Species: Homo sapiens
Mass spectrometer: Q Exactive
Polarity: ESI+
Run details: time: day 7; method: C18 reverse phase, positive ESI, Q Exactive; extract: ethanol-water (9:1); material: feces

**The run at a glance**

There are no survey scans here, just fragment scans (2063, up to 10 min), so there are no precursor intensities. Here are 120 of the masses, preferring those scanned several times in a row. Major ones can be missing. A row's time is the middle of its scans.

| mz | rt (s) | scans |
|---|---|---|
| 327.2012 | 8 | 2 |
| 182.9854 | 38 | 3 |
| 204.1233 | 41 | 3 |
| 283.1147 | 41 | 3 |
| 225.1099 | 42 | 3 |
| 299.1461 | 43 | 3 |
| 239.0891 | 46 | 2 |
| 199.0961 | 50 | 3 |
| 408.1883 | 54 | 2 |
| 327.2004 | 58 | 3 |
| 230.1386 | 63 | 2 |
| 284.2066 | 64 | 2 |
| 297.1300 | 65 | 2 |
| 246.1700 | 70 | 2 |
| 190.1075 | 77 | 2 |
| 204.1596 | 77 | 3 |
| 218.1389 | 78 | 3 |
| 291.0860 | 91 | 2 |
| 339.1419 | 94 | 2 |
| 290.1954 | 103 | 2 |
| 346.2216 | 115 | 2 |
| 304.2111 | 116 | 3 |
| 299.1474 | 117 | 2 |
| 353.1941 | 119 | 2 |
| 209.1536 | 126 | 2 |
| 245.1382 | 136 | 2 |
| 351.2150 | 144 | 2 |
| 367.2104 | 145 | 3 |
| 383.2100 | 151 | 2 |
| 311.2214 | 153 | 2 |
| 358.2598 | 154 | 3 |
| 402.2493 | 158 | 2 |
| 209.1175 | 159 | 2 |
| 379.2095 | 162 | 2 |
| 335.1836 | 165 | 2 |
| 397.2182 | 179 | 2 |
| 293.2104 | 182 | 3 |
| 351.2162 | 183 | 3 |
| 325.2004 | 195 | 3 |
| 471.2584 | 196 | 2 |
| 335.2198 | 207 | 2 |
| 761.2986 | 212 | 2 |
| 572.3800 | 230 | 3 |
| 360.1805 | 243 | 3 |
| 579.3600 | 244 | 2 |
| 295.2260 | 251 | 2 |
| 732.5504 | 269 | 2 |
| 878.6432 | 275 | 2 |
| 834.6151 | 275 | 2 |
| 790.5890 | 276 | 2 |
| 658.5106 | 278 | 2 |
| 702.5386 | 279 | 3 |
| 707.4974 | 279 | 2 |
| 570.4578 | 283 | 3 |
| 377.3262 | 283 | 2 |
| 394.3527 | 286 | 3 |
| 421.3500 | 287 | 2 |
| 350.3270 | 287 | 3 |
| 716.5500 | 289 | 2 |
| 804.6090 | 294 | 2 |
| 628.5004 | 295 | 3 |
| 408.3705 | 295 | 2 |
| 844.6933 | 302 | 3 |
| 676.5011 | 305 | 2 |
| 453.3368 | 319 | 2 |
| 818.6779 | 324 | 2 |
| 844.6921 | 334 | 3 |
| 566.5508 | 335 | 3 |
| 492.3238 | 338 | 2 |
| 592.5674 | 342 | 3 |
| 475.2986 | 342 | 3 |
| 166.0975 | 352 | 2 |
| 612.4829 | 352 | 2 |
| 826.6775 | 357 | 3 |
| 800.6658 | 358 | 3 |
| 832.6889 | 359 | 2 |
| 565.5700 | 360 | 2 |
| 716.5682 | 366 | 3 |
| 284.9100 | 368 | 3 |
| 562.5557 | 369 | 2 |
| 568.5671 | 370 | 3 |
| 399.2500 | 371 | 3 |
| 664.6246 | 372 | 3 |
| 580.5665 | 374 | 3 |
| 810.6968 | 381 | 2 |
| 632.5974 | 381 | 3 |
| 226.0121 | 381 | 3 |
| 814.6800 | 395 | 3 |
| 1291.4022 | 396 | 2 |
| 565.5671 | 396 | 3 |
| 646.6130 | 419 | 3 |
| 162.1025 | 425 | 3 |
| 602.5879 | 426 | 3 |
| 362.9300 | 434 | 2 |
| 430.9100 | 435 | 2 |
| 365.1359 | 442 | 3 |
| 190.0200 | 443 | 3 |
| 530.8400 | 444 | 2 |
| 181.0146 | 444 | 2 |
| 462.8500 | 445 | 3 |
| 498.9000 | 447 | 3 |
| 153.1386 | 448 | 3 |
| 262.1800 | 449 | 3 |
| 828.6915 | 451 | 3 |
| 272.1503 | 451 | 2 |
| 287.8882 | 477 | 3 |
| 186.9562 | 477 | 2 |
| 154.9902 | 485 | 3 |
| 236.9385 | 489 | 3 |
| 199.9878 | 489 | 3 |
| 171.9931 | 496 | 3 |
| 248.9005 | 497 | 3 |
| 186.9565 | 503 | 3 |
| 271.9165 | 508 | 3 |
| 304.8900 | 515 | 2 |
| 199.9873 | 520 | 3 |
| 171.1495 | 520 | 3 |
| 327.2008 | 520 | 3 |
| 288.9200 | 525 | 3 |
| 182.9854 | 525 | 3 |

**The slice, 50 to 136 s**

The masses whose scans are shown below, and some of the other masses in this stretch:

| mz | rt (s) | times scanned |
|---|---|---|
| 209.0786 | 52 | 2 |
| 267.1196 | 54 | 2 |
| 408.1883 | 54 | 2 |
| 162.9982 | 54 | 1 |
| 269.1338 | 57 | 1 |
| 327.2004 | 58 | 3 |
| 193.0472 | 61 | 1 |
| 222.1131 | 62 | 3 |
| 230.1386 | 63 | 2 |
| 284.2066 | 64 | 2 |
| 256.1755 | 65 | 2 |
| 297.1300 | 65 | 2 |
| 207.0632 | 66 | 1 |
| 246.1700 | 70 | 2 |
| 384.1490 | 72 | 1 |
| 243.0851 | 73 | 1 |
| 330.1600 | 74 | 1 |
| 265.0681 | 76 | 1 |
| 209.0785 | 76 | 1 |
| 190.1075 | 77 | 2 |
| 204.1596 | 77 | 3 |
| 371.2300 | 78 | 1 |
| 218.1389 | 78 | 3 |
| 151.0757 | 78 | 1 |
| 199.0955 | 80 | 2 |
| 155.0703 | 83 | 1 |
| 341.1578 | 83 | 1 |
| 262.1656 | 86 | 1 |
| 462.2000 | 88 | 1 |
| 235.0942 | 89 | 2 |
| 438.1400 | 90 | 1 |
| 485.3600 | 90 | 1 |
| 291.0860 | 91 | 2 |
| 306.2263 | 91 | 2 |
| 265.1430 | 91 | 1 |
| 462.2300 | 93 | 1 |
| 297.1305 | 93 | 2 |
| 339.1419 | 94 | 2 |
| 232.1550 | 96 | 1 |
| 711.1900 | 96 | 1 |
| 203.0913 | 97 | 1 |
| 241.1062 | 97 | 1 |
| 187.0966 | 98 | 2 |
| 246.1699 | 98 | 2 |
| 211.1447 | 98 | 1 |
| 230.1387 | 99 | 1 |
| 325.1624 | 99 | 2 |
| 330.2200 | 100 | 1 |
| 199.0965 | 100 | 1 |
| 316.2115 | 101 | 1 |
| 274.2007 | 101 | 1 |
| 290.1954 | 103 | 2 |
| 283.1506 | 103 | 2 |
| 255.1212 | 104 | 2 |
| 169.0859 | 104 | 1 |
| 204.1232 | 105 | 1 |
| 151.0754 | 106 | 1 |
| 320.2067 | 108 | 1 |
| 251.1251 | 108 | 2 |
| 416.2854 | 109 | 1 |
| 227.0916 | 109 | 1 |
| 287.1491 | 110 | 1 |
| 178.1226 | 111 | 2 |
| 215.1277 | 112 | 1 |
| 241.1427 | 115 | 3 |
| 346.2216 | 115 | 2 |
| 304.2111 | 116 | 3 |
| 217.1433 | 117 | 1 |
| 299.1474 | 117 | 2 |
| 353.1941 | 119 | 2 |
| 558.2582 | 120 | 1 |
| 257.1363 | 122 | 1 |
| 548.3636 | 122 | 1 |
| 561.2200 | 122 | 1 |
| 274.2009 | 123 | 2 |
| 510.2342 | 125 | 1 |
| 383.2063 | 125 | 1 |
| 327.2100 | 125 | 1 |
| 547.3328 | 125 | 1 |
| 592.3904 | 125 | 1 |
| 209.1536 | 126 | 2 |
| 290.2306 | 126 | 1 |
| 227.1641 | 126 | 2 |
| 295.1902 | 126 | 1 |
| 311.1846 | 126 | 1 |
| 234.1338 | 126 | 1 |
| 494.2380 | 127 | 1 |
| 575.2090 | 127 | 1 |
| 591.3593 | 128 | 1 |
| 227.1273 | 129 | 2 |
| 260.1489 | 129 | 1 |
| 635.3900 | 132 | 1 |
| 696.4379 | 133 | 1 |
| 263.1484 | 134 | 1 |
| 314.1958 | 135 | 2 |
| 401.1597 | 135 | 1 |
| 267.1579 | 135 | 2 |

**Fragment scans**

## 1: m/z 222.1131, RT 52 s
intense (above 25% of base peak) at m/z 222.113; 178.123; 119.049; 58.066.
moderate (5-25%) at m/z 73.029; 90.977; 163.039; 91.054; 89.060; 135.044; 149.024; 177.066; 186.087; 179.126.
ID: Losses from the precursor: CO2 to 178.123, C3H9N to 163.039. Fragments: 178.123 C11H16NO+, 119.049 C8H7O+. Ion formula probably C12H16NO3+.

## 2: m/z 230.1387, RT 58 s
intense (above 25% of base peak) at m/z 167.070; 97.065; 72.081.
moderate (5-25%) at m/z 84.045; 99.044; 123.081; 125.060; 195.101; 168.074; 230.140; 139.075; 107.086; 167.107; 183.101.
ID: Peaks explained: 167.070 C9H11O3+, 123.081 C8H11O+, 99.044 C5H7O2+, 97.065 C6H9O+. Ion formula C11H20NO4+; adduct and structure open.

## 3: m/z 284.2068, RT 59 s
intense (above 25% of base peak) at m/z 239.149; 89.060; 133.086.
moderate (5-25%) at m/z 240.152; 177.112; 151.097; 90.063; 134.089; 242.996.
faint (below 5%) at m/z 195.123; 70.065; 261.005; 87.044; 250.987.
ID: Losses from the precursor: C2H7N to 239.149. Fragment formulas: 239.149 C10H23O6+, 89.060 C4H9O2+. [M+NH4]+ of C12H26O6; best candidate, uncertain: 3,6,9,12,15-Pentaoxaheptadecan-1-ol, CCOCCOCCOCCOCCOCCO. Class: Organooxygen compounds.
Candidates for C12H26O6 [M+NH4]+, with the chance of each:
  3,6,9,12,15-Pentaoxaheptadecan-1-ol, CCOCCOCCOCCOCCOCCO 55%
  something else 45%

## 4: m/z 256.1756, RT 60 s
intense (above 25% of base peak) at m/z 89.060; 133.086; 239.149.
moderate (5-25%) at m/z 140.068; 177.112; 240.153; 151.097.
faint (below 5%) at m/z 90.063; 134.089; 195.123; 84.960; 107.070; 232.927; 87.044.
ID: Peaks explained: 239.149 C10H23O6+, 177.112 C8H17O4+, 133.086 C6H13O3+, 89.060 C4H9O2+. Best structure, with high confidence: pentaethylene glycol, OCCOCCOCCOCCOCCO (C10H22O6, [M+NH4]+). Class: Organooxygen compounds.
Candidates for C10H22O6 [M+NH4]+, with the chance of each:
  pentaethylene glycol, OCCOCCOCCOCCOCCO 90%
  something else 10%

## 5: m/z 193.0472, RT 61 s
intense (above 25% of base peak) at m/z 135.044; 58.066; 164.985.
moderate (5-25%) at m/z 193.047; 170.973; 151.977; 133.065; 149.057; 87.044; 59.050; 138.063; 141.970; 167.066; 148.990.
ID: Ion formula C8H10NaO4+; adduct and structure open. Another ion of the same compound would help confirm this.

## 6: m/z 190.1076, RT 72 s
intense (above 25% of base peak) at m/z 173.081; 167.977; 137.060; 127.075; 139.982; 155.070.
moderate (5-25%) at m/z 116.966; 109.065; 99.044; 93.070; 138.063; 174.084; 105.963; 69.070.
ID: Fragments: 173.081 C8H13O4+, 155.070 C8H11O3+, 137.060 C8H9O2+, 127.075 C7H11O2+. Ion C8H16NO4+, likely [M+NH4]+ of C8H12O4; structure open.

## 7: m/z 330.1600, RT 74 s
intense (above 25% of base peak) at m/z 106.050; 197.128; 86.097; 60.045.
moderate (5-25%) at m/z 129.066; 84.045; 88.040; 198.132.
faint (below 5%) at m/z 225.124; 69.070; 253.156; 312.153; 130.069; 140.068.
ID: Low-mass fragments fit 129.066 C5H9N2O2+, 106.050 C3H8NO3+, 86.097 C5H12N+, 84.045 C4H6NO+, 60.045 C2H6NO+. Tentative formulas, best first: C13H24N5O3S+ 0.50.

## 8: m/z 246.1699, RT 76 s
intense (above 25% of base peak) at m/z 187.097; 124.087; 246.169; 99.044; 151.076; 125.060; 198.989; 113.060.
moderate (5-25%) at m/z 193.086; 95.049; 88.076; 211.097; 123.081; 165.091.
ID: Ion formula C12H24NO4+; adduct and structure open.

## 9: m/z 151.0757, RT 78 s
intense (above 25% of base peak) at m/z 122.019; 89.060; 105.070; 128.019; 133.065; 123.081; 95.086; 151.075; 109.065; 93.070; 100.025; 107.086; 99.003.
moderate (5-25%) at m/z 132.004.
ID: Losses from the precursor: H2O to 133.065, CO to 123.081, C2H2O to 109.065, CH2O2 to 105.070. Fragment formulas: 133.065 C9H9O+, 123.081 C8H11O+, 109.065 C7H9O+, 105.070 C8H9+, 95.086 C7H11+, 93.070 C7H9+. Ion C9H11O2+, likely [M+H]+ of C9H10O2; structure open.
Candidates for C9H10O2 [M+H]+, with the chance of each:
  Phenylacetylcarbinol, CC(=O)C(O)c1ccccc1 10%
  Hydrocinnamic acid, O=C(O)CCc1ccccc1 5%
  something else 85%

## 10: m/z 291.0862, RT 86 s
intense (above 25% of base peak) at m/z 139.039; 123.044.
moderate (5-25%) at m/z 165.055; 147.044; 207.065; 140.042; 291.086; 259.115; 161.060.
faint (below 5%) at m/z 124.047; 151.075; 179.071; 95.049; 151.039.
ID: Peaks explained: 139.039 C7H7O3+, 123.044 C7H7O2+. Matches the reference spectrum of epicatechin. Formula C15H14O6, ion [M+H]+, structure Oc1cc(O)c2c(c1)OC(c1ccc(O)c(O)c1)C(O)C2. Ambiguous: 3`,4,4`,5,7-Pentahydroxyflavan (Oc1cc(O)c2c(c1)OC(c1ccc(O)c(O)c1)CC2O) fits too. Class: Flavonoids.

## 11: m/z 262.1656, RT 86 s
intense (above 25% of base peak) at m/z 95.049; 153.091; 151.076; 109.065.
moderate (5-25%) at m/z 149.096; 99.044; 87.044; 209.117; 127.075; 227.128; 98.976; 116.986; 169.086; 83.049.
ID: Peaks explained: 153.091 C9H13O2+, 151.076 C9H11O2+, 95.049 C6H7O+. Ion C12H24NO5+, likely [M+NH4]+ of C12H20O5; structure open.

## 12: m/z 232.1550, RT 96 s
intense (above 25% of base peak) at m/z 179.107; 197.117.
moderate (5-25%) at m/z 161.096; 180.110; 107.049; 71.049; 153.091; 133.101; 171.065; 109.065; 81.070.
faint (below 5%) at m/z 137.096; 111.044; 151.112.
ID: Fragments: 197.117 C11H17O3+, 179.107 C11H15O2+, 161.096 C11H13O+, 153.091 C9H13O2+, 107.049 C7H7O+, 71.049 C4H7O+. Ion C11H22NO4+, likely [M+NH4]+ of C11H18O4; structure open.

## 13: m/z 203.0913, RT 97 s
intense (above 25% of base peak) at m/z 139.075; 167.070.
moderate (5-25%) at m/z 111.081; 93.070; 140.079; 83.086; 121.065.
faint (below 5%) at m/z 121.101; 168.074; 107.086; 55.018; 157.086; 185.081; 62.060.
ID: Fragment formulas: 167.070 C9H11O3+, 139.075 C8H11O2+, 111.081 C7H11O+. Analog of Azelaic acid (O=C(O)CCCCCCCC(=O)O); mass difference +13.9793, +O -H2. That gives C9H14O5 ([M+H]+). The formula is firmer than the structure.

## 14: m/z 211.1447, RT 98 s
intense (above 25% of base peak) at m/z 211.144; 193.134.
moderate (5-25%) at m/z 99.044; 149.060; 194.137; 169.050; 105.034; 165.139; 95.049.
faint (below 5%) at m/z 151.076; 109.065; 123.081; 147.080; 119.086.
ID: Peaks explained: 193.134 C11H17N2O+, 105.034 C7H5O+, 99.044 C5H7O2+. Ion C11H19N2O2+, likely [M+H]+ of C11H18N2O2; structure open.
Candidates for C11H18N2O2 [M+H]+, with the chance of each:
  8-(1H-imidazol-5-yl)octanoic acid, O=C(O)CCCCCCCc1cnc[nH]1 22%
  something else 78%

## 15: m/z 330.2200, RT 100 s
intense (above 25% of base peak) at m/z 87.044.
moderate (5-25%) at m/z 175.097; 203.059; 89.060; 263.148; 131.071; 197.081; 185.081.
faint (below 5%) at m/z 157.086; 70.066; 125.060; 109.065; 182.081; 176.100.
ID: Low-mass fragments fit 89.060 C4H9O2+, 87.044 C4H7O2+.

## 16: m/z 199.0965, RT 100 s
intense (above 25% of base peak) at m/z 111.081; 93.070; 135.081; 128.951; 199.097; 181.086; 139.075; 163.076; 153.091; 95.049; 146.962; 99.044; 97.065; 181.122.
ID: Peaks explained: 181.086 C10H13O3+, 135.081 C9H11O+, 111.081 C7H11O+, 93.070 C7H9+. Ion formula C10H15O4+; adduct and structure open.

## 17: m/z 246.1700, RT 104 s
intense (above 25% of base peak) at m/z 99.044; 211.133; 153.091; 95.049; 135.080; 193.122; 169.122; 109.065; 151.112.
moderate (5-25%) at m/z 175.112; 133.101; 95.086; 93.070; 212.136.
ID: Assigned product ions: 211.133 C12H19O3+, 193.122 C12H17O2+, 153.091 C9H13O2+, 135.080 C9H11O+, 99.044 C5H7O2+, 95.049 C6H7O+. Ion C12H24NO4+, likely [M+NH4]+ of C12H20O4; structure open.
Candidates for C12H20O4 [M+NH4]+, with the chance of each:
  CC(=O)CCC(=O)CCCCCCC(=O)O (in silico) 11%
  something else 89%

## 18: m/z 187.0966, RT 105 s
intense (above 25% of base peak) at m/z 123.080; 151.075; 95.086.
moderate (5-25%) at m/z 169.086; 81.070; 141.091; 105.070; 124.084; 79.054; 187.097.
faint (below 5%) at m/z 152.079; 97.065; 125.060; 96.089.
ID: Fragment formulas: 151.075 C9H11O2+, 123.080 C8H11O+. Ion formula C9H15O4+; adduct and structure open.

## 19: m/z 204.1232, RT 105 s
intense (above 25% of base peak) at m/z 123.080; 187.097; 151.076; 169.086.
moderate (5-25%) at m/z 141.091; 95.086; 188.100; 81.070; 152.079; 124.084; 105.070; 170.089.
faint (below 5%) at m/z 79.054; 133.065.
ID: Fragment formulas: 187.097 C9H15O4+, 169.086 C9H13O3+, 151.076 C9H11O2+, 123.080 C8H11O+. Ion formula C9H18NO4+; adduct and structure open.

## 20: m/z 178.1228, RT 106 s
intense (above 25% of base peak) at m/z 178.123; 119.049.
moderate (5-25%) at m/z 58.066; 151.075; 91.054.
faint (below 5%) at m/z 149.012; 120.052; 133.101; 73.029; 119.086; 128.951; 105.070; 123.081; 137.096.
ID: Peaks explained: 133.101 C10H13+, 119.049 C8H7O+, 91.054 C7H7+, 58.066 C3H8N+. Ion formula C11H16NO+; adduct and structure open.

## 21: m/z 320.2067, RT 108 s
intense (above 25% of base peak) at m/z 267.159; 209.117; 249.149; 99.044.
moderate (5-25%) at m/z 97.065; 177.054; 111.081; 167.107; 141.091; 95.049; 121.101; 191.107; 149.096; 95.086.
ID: Assigned ions: 267.159 C15H23O4+, 249.149 C15H21O3+, 209.117 C12H17O3+, 111.081 C7H11O+, 99.044 C5H7O2+, 97.065 C6H9O+. Ion C15H30NO6+, likely [M+NH4]+ of C15H26O6; structure open.

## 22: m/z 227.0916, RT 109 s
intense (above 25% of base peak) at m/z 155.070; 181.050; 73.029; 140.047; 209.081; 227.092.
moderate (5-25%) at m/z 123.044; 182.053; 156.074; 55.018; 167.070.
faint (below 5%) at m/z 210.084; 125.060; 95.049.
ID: Fragments: 209.081 C11H13O4+, 181.050 C9H9O4+, 155.070 C8H11O3+, 73.029 C3H5O2+. Ion formula C11H15O5+; adduct and structure open. Class: Organooxygen compounds.

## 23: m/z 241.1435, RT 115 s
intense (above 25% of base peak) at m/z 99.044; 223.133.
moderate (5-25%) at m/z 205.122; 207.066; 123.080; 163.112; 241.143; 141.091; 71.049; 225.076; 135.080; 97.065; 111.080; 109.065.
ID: Fragment formulas: 223.133 C13H19O3+, 205.122 C13H17O2+, 123.080 C8H11O+, 99.044 C5H7O2+. Ion formula C13H21O4+; adduct and structure open.

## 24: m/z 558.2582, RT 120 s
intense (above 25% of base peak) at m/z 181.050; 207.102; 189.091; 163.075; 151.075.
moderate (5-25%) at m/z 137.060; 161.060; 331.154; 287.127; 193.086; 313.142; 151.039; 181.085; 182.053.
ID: Assigned product ions: 207.102 C12H15O3+, 189.091 C12H13O2+, 181.050 C9H9O4+. Ion C26H40NO12+, likely [M+NH4]+ of C26H36O12; structure open.

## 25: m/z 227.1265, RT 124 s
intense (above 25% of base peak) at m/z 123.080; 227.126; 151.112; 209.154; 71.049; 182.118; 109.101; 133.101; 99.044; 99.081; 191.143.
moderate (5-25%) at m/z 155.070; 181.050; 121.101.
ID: Low-mass fragments fit 133.101 C10H13+, 109.101 C8H13+, 71.049 C4H7O+.

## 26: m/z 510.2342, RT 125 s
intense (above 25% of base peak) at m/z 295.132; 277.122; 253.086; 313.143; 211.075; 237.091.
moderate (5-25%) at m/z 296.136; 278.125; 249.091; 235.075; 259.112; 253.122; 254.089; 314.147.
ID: Assigned ions: 313.143 C19H21O4+, 277.122 C19H17O2+, 253.086 C16H13O3+. Ion C25H36NO10+, likely [M+NH4]+ of C25H32O10; structure open.

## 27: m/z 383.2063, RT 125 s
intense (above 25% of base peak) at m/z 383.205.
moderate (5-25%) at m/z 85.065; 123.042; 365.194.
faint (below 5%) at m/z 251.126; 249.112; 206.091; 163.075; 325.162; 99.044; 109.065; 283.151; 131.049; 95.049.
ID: Ion formula probably C18H32NaO7+. This scan alone may not settle the call.

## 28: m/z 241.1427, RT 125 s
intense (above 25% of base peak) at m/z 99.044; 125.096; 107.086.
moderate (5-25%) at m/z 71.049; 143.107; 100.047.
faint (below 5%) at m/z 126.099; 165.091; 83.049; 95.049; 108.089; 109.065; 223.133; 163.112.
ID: Assigned ions: 125.096 C8H13O+, 99.044 C5H7O2+. Ion C13H21O4+, likely [M+H]+ of C13H20O4; structure open.
Candidates for C13H20O4 [M+H]+, with the chance of each:
  6,6-dimethylundecane-2,5,7,10-tetrone, CC(=O)CCC(=O)C(C)(C)C(=O)CCC(C)=O (in silico) 13%
  tridecane-2,5,9,12-tetrone, CC(=O)CCC(=O)CCCC(=O)CCC(C)=O 8%
  CC12CCC3(OO1)C(C)(C)CCC(=O)C3(C)O2 3%
  something else 76%

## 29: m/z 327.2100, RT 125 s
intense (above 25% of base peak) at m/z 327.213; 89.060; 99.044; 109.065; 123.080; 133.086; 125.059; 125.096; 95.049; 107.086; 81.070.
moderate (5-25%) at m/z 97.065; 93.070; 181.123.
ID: Low-mass fragments fit 107.086 C8H11+, 93.070 C7H9+, 89.060 C4H9O2+, 81.070 C6H9+.

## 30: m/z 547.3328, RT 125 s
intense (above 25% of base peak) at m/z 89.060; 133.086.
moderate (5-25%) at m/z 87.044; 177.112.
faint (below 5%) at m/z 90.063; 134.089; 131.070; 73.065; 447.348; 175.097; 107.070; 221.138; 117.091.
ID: Fragment formulas: 133.086 C6H13O3+, 89.060 C4H9O2+. [M+H]+ of C24H50O13, probably dodecaethylene glycol, OCCOCCOCCOCCOCCOCCOCCOCCOCCOCCOCCOCCO. Class: Organooxygen compounds.
Candidates for C24H50O13 [M+H]+, with the chance of each:
  dodecaethylene glycol, OCCOCCOCCOCCOCCOCCOCCOCCOCCOCCOCCOCCO 84%
  something else 16%

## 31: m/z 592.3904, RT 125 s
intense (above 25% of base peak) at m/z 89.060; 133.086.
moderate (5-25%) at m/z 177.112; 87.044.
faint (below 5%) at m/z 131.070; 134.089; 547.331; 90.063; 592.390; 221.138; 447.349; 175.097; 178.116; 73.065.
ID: Assigned product ions: 177.112 C8H17O4+, 133.086 C6H13O3+, 89.060 C4H9O2+, 87.044 C4H7O2+. Ion C26H58NO13+, likely [M+NH4]+ of C26H54O13; structure open. Class: Organooxygen compounds.
Candidates for C26H54O13 [M+NH4]+, with the chance of each:
  CCOCCOCCOCCOCCOCCOCCOCCOCCOCCOCCOCCOCCO 43%
  OCCOCCOCCOCCOCCOCCCCOCCOCCOCCOCCOCCOCCO 5%
  something else 52%

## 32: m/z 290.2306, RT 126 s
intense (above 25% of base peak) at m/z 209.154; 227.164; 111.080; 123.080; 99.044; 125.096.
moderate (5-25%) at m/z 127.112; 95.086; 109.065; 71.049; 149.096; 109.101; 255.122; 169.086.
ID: Peaks explained: 227.164 C13H23O3+, 209.154 C13H21O2+, 123.080 C8H11O+, 111.080 C7H11O+. Ion C15H32NO4+, likely [M+NH4]+ of C15H28O4; structure open.

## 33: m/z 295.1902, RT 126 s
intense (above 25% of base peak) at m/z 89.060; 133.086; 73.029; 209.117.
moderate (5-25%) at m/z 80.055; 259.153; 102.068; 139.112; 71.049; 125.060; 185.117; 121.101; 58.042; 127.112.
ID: Assigned product ions: 209.117 C12H17O3+, 139.112 C9H15O+, 73.029 C3H5O2+. Ion C17H27O4+, likely [M+H]+ of C17H26O4; structure open.

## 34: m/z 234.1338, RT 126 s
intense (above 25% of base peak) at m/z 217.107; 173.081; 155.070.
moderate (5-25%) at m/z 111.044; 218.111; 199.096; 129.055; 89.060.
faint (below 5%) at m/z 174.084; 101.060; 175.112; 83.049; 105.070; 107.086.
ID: Fragment formulas: 217.107 C10H17O5+, 173.081 C8H13O4+. Ion formula C10H20NO5+; adduct and structure open.

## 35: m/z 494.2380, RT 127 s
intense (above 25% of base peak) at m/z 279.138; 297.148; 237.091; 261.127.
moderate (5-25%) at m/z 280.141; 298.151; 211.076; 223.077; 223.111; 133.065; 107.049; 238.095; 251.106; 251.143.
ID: Assigned ions: 297.148 C19H21O3+, 261.127 C19H17O+, 237.091 C16H13O2+, 223.111 C16H15O+, 223.077 C15H11O2+, 211.076 C14H11O2+. Ion formula C25H36NO9+; adduct and structure open.

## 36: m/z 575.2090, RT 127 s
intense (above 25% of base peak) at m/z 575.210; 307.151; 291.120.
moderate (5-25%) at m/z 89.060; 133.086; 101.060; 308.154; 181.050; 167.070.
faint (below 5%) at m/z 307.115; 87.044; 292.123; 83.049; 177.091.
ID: Fragment formulas: 307.151 C15H24NaO5+, 291.120 C14H20NaO5+. Likely Lyoniside, COc1cc(C2c3c(cc(OC)c(O)c3OC)CC(CO)C2COC2OCC(O)C(O)C2O)cc(OC)c1O or a close isomer (C27H36O12, [M+Na]+).
Candidates for C27H36O12 [M+Na]+, with the chance of each:
  Lyoniside, COc1cc(C2c3c(cc(OC)c(O)c3OC)CC(CO)C2COC2OCC(O)C(O)C2O)cc(OC)c1O 35%
  something else 65%

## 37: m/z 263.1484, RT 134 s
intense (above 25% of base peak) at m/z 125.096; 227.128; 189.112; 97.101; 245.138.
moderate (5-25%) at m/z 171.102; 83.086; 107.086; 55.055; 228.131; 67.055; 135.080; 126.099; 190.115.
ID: Assigned product ions: 227.128 C12H19O4+, 125.096 C8H13O+. Tentative: MG 9:1;O2 (C12H22O6, [M+H]+).

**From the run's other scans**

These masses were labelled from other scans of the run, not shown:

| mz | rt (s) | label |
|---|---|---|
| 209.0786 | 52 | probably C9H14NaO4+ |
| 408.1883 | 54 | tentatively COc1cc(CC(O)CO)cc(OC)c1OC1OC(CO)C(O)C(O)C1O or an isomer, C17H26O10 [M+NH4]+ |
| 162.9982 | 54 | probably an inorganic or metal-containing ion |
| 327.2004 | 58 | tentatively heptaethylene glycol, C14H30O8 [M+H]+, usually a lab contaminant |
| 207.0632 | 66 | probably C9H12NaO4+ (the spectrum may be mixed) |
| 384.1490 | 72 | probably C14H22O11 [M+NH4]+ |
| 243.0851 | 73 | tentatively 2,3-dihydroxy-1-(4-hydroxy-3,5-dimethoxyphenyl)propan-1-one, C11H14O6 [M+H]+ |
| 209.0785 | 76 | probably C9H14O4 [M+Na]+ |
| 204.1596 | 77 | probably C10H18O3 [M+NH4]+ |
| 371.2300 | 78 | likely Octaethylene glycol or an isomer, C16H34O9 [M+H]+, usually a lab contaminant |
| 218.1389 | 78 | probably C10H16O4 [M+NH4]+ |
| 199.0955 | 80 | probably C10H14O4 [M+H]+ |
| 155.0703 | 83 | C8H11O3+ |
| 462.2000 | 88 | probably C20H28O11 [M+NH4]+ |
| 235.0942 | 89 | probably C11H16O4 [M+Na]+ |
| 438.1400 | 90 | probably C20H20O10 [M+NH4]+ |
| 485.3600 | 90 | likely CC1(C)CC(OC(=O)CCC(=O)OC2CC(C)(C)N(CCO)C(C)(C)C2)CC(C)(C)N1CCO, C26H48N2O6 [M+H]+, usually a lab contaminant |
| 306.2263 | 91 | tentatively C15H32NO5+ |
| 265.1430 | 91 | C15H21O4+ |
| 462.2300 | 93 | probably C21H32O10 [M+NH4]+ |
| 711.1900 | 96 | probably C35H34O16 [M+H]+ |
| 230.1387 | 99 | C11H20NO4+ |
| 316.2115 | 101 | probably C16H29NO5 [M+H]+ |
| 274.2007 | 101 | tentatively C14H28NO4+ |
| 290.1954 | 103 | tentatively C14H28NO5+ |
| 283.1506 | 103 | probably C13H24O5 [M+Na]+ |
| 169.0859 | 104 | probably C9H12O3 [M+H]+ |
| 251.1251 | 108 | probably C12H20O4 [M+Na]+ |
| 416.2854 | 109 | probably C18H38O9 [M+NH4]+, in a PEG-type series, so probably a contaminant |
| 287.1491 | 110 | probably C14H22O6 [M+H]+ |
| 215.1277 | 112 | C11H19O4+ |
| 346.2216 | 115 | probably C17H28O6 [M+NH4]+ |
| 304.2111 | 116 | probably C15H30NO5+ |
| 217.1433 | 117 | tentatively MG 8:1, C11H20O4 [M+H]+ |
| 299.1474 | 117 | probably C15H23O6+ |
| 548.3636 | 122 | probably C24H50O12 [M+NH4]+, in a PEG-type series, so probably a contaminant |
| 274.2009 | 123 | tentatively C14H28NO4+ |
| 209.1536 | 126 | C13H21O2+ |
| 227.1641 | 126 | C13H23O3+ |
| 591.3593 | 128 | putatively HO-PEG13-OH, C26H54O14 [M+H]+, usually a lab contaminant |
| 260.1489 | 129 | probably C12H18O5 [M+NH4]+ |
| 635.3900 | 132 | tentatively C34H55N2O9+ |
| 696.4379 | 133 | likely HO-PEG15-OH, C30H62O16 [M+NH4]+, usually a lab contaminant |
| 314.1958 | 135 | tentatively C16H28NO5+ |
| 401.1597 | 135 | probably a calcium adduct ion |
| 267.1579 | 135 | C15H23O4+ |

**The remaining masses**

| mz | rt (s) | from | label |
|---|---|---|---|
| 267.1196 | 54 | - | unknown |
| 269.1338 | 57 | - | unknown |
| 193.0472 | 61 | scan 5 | probably C8H10NaO4+ |
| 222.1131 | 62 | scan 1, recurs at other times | tentatively C12H16NO3+ (perhaps background, or a peak's tail) |
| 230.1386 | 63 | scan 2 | C11H20NO4+ |
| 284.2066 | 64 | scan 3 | tentatively 3,6,9,12,15-Pentaoxaheptadecan-1-ol, C12H26O6 [M+NH4]+, usually a lab contaminant |
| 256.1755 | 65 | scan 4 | pentaethylene glycol, C10H22O6 [M+NH4]+, usually a lab contaminant |
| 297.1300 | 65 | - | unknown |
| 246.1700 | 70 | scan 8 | C12H24NO4+ |
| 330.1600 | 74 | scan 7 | unknown |
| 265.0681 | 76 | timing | probably [M+Na]+ of the molecule that gives 243.0851 (C11H14O6) |
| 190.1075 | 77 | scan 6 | probably C8H12O4 [M+NH4]+ |
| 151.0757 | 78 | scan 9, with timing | probably [M+H-2H2O]+ of the molecule that gives 209.0785 (C9H14O4) |
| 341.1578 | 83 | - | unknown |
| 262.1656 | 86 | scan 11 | probably C12H20O5 [M+NH4]+ |
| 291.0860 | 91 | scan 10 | putatively epicatechin or an isomer, C15H14O6 [M+H]+ |
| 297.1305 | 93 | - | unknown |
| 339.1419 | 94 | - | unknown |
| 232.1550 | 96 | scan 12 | probably C11H18O4 [M+NH4]+ |
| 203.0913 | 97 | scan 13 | probably C9H14O5 [M+H]+ |
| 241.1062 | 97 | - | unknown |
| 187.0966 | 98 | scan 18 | C9H15O4+ |
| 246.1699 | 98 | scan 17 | probably C12H20O4 [M+NH4]+ |
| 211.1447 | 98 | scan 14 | probably C11H18N2O2 [M+H]+ |
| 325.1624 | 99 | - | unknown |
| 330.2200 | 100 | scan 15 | unknown |
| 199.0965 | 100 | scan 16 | C10H15O4+ |
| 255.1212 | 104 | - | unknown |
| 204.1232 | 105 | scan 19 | C9H18NO4+ |
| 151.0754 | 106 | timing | probably [M+H-H2O]+ of the molecule that gives 169.0859 (C9H12O3) |
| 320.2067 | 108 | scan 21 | probably C15H26O6 [M+NH4]+ |
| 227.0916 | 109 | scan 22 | C11H15O5+ |
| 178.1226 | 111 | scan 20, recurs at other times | C11H16NO+ (perhaps background, or a peak's tail) |
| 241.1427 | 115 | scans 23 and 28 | probably C13H20O4 [M+H]+ |
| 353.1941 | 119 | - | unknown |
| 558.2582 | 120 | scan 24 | probably C26H36O12 [M+NH4]+ |
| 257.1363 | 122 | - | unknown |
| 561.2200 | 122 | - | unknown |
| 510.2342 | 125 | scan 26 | probably C25H32O10 [M+NH4]+ |
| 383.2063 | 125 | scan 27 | tentatively C18H32NaO7+ |
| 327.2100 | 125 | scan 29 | unknown |
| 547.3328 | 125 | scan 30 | likely dodecaethylene glycol, C24H50O13 [M+H]+, usually a lab contaminant |
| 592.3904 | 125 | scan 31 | probably C26H54O13 [M+NH4]+, in a PEG-type series, so probably a contaminant |
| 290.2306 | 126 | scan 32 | probably C15H28O4 [M+NH4]+ |
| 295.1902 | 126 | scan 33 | probably C17H26O4 [M+H]+ |
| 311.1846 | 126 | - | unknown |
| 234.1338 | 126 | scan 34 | C10H20NO5+ |
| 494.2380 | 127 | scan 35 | C25H36NO9+ |
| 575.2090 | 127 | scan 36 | likely Lyoniside or an isomer, C27H36O12 [M+Na]+ |
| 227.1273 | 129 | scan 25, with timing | probably [M+H-2H2O]+ of the molecule that gives 263.1484 (tentatively MG 9:1;O2 or an isomer) |
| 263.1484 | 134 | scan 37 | tentatively MG 9:1;O2 or an isomer, C12H22O6 [M+H]+ |

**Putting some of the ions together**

- At 73 s, 2 masses probably come from one molecule, tentatively 2,3-dihydroxy-1-(4-hydroxy-3,5-dimethoxyphenyl)propan-1-one (C11H14O6): 243.0851 [M+H]+ and 265.0681 [M+Na]+.
- At 76 s, 2 masses probably come from one molecule, C9H14O4: 209.0785 [M+Na]+ and 151.0757 [M+H-2H2O]+.
- At 104 s, 2 masses probably come from one molecule, C9H12O3: 169.0859 [M+H]+ and 151.0754 [M+H-H2O]+.
- At 134 s, 2 masses probably come from one molecule, tentatively MG 9:1;O2 or an isomer (C12H22O6): 263.1484 [M+H]+ and 227.1273 [M+H-2H2O]+.